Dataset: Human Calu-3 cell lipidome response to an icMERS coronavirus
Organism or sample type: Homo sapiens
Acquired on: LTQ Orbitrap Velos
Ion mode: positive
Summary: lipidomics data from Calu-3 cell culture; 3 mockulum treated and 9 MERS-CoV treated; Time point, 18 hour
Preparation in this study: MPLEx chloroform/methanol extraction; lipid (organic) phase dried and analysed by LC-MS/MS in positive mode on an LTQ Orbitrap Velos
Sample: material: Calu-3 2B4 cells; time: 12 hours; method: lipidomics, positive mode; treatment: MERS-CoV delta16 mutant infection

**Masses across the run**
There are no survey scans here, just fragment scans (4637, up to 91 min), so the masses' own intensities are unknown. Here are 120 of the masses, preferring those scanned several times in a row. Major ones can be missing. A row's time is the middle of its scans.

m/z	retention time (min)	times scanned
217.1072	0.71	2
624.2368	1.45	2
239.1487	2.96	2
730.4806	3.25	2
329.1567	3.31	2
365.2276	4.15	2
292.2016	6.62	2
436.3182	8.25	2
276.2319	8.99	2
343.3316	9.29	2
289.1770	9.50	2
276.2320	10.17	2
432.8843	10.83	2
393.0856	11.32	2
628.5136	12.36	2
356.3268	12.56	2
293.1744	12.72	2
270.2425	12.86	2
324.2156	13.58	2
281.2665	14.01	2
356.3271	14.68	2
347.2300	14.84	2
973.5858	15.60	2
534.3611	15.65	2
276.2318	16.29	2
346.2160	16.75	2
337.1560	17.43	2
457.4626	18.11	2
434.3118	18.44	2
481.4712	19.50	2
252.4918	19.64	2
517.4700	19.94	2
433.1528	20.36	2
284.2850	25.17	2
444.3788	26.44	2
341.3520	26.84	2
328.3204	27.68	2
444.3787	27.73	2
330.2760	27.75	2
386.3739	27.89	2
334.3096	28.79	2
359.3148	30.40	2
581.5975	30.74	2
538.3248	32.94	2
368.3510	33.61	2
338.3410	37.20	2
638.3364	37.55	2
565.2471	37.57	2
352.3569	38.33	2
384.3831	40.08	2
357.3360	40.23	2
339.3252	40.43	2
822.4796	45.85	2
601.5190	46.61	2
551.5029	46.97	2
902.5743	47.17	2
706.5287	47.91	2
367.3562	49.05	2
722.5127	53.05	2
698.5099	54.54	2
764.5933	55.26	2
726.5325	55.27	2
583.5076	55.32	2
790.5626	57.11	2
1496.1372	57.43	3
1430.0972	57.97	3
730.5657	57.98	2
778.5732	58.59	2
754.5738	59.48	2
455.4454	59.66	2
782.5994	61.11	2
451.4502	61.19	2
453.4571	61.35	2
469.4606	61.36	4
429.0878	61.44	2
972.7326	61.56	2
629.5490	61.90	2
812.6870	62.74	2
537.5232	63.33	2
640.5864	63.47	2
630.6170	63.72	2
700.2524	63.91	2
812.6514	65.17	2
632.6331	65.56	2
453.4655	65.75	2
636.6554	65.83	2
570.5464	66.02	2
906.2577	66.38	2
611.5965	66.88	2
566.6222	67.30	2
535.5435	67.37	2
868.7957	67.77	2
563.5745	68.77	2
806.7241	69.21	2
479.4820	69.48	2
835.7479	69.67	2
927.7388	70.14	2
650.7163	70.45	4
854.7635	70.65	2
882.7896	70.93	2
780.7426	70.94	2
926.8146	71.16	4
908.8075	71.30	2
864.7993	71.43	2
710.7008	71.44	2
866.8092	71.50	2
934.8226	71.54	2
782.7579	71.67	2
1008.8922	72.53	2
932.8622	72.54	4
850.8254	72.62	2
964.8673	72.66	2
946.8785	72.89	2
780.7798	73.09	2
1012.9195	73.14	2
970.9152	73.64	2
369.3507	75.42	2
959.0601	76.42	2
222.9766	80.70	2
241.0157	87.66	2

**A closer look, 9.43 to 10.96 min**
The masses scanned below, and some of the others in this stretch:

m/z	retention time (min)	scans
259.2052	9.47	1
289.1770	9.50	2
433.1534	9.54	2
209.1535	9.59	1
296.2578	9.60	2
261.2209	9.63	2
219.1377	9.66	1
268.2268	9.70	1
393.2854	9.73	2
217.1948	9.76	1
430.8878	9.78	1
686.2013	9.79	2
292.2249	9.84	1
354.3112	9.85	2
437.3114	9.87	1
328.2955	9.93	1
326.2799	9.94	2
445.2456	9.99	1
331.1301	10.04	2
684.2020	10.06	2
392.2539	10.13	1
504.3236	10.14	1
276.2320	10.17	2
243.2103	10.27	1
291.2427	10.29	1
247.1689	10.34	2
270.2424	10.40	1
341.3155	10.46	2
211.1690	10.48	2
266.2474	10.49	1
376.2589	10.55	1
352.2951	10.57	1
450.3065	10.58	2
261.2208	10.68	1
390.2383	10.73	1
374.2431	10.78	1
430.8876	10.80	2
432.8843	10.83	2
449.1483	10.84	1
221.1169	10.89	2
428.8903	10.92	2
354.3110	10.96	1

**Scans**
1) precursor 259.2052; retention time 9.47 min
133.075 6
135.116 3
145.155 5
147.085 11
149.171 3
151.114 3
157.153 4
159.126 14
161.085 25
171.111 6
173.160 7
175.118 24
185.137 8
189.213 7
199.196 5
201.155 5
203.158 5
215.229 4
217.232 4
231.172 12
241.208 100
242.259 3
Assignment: Best ion formula, uncertain: C18H27O+. A better scan would help confirm this. Some main peaks are unassigned, so the spectrum may be mixed.

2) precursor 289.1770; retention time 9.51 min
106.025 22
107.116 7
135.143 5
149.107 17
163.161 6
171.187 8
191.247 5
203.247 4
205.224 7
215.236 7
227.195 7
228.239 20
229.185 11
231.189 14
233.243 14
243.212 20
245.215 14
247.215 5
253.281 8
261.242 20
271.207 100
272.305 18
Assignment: Best ion formula, uncertain: C16H26NaO3+. Another ion of the same compound would help confirm this. Some main peaks are unassigned, so the spectrum may be mixed.

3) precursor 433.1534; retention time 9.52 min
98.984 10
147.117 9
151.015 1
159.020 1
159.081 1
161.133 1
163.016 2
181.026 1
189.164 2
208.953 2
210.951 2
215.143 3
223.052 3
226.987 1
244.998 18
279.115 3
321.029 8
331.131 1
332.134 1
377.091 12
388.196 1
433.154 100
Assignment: Mass differences fit C4H8 to 377.091. Low-mass fragments fit 147.117 C11H15+. Candidate ion formulas, none certain: C24H27NaO4P+ 0.09. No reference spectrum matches.

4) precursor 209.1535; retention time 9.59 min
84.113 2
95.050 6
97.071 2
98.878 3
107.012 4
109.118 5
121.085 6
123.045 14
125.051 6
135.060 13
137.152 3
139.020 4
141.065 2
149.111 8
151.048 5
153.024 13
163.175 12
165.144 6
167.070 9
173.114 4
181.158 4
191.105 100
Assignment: Composition C13H21O2+; not identified further. A better scan would help confirm this. Some main peaks are unassigned, so the spectrum may be mixed.

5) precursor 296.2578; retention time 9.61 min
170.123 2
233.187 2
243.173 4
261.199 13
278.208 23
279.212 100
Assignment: Composition C18H34NO2+; not identified further. Another ion of the same compound would help confirm this. Some main peaks are unassigned, so the spectrum may be mixed.

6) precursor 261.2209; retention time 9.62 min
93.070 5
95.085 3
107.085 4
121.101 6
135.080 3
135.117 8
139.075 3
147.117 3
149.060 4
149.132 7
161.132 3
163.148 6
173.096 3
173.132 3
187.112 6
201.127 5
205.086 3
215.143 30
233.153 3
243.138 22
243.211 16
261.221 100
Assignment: Composition C18H29O+; not identified further.

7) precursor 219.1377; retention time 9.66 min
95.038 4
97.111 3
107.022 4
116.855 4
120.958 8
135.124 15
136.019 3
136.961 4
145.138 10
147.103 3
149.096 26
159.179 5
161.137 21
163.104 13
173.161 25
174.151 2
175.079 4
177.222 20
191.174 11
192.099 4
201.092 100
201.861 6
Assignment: Composition C14H19O2+; not identified further. A better scan would help confirm this. Some main peaks are unassigned, so the spectrum may be mixed.

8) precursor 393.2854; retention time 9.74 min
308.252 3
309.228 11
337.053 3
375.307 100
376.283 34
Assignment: Composition C21H37N4O3+; not identified further. A better scan would help confirm this. Some main peaks are unassigned, so the spectrum may be mixed.

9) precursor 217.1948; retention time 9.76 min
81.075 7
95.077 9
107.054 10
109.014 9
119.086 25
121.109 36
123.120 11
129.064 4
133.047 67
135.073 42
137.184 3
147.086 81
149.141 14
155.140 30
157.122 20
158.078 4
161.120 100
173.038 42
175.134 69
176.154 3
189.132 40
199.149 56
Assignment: Composition C16H25+; not identified further. A better scan would help confirm this. Some main peaks are unassigned, so the spectrum may be mixed.

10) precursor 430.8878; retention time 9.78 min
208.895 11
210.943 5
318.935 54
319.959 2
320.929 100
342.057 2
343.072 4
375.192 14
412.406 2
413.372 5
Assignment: Reads as inorganic or metal-containing ion.

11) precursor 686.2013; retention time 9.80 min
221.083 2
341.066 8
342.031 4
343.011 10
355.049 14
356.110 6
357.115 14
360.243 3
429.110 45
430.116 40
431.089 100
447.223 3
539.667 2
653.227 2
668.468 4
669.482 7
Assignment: Reads as siloxane background ion. A better scan would help confirm this.

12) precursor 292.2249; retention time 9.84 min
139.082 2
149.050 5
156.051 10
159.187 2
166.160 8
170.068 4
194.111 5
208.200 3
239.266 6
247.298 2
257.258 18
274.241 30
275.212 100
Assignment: Best ion formula, uncertain: C16H31NNaO2+. Another ion of the same compound would help confirm this. Some main peaks are unassigned, so the spectrum may be mixed.

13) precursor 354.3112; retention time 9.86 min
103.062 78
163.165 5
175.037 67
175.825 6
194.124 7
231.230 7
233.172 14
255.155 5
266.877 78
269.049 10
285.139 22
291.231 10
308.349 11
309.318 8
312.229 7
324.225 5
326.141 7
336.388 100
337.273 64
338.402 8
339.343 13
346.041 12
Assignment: Reads as siloxane background ion. A better scan would help confirm this.

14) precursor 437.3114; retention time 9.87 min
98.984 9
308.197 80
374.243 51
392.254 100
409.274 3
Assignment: Best ion formula, uncertain: C23H41N4O4+.
Annotated peaks:
- 308.197 C16H26N3O3+
- 374.243 C21H32N3O3+
- 392.254 C21H34N3O4+

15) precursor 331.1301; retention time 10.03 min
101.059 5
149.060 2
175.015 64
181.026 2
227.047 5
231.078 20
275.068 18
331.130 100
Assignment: Best ion formula, uncertain: C15H24O6P+.
Chance of each structure for C15H23O6P [M+H]+:
- CCCCOP(=O)(OCC1(CO)COC1)Oc1ccccc1 (in silico) (0.15)
- not listed (0.85)
Annotated peaks:
- 101.059 C5H9O2+
- 175.015 C6H8O4P+
- 227.047 C10H12O4P+
- 231.078 C10H16O4P+
- 275.068 C11H16O6P+
- 331.130 C15H24O6P+ precursor

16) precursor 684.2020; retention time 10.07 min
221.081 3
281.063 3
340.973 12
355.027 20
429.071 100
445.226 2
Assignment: Reads as siloxane background ion. A better scan would help confirm this.

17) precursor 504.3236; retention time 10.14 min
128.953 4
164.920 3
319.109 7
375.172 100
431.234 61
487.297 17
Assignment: Best ion formula, uncertain: C29H47NO4P+.
Chance of each structure for C29H43O4P [M+NH4]+:
- CC(C)(C)c1cc2c(c(C(C)(C)C)c1)OP(=O)(O)Oc1c(cc(C(C)(C)C)cc1C(C)(C)C)C2 (0.47)
- not listed (0.53)
Annotated peaks:
- 319.109 C17H20O4P+
- 375.172 C21H28O4P+
- 431.234 C25H36O4P+
- 487.297 C29H44O4P+

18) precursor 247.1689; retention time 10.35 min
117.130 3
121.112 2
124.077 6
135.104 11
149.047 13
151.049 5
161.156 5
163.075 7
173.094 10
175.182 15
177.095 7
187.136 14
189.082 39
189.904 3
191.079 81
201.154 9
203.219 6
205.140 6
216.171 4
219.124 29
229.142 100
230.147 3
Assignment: Composition C16H23O2+; not identified further. A better scan would help confirm this. Some main peaks are unassigned, so the spectrum may be mixed.

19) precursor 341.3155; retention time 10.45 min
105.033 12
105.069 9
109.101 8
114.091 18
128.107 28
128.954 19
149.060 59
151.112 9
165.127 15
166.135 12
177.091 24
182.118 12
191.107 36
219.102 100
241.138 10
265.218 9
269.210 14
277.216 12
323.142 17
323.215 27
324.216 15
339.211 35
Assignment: Best ion formula, uncertain: C20H41N2O2+. A better scan would help confirm this.

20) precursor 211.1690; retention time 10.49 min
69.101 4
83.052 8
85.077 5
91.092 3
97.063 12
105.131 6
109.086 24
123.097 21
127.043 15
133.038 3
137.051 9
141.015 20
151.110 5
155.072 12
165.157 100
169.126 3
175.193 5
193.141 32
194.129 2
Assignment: Composition C13H23O2+; not identified further. A better scan would help confirm this. Some main peaks are unassigned, so the spectrum may be mixed.

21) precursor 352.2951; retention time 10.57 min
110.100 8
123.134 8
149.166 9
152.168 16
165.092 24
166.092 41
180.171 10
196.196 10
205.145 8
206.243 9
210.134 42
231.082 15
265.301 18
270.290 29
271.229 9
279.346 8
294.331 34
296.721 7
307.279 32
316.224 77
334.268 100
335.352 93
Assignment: Best ion formula, uncertain: C20H38N3O2+. A better scan would help confirm this. Some main peaks are unassigned, so the spectrum may be mixed.

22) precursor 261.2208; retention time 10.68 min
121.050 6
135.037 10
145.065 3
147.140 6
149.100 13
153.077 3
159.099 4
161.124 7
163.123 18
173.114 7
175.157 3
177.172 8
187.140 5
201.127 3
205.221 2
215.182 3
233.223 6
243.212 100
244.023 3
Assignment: Ion C18H29O+, likely [M+H]+ of C18H28O; structure open.

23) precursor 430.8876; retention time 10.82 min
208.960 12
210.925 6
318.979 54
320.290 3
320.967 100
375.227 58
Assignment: Reads as inorganic or metal-containing ion. A better scan would help confirm this.

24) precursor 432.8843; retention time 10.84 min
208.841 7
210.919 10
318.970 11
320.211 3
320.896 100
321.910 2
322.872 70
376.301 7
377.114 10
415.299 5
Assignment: Reads as inorganic or metal-containing ion.

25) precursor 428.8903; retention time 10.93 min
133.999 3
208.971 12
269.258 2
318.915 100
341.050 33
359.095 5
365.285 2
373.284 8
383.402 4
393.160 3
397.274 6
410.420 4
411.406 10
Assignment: Likely Tris(1,3-dichloro-2-propyl) phosphate, O=P(OC(CCl)CCl)(OC(CCl)CCl)OC(CCl)CCl (C9H15Cl6O4P, [M+H]+). A better scan would help confirm this.
Chance of each structure for C9H15Cl6O4P [M+H]+:
- Tris(1,3-dichloro-2-propyl) phosphate, O=P(OC(CCl)CCl)(OC(CCl)CCl)OC(CCl)CCl (0.75)
- not listed (0.25)

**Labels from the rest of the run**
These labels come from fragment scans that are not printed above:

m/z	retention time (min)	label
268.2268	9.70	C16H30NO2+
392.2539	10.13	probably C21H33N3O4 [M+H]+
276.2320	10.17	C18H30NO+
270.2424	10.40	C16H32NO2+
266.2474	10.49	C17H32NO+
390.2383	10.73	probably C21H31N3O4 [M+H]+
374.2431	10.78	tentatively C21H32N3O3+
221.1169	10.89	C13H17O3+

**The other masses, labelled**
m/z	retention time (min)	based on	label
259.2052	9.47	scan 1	tentatively C18H27O+ (the spectrum may be mixed)
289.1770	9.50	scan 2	tentatively C16H26NaO3+ (the spectrum may be mixed)
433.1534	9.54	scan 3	not assigned
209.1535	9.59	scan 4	probably C13H21O2+ (the spectrum may be mixed)
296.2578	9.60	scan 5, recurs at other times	probably C18H34NO2+ (the spectrum may be mixed) (perhaps background, or a peak's tail)
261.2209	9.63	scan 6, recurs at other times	probably C18H29O+ (perhaps background, or a peak's tail)
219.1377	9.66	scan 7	probably C14H19O2+ (the spectrum may be mixed)
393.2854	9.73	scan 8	probably C21H37N4O3+ (the spectrum may be mixed)
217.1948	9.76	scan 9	probably C16H25+ (the spectrum may be mixed)
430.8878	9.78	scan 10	probably an inorganic or metal-containing ion
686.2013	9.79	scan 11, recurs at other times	probably a siloxane background ion (perhaps background, or a peak's tail)
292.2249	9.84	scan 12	tentatively C16H31NNaO2+ (the spectrum may be mixed)
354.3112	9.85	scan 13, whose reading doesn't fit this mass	not assigned
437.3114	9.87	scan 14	tentatively C23H41N4O4+
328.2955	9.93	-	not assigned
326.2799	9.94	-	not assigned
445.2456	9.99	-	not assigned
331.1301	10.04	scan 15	tentatively C15H24O6P+
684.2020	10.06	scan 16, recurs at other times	probably a siloxane background ion (perhaps background, or a peak's tail)
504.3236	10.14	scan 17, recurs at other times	tentatively C29H47NO4P+ (perhaps background, or a peak's tail)
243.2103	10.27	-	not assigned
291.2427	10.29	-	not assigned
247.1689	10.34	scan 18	probably C16H23O2+ (the spectrum may be mixed)
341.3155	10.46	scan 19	tentatively C20H41N2O2+
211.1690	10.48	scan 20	probably C13H23O2+ (the spectrum may be mixed)
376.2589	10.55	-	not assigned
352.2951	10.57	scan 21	tentatively C20H38N3O2+ (the spectrum may be mixed)
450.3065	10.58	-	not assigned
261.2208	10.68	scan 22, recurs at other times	probably C18H28O [M+H]+ (perhaps background, or a peak's tail)
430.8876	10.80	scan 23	probably an inorganic or metal-containing ion
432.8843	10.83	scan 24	probably an inorganic or metal-containing ion
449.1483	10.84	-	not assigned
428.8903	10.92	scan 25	likely Tris(1,3-dichloro-2-propyl) phosphate, C9H15Cl6O4P [M+H]+, usually a lab contaminant
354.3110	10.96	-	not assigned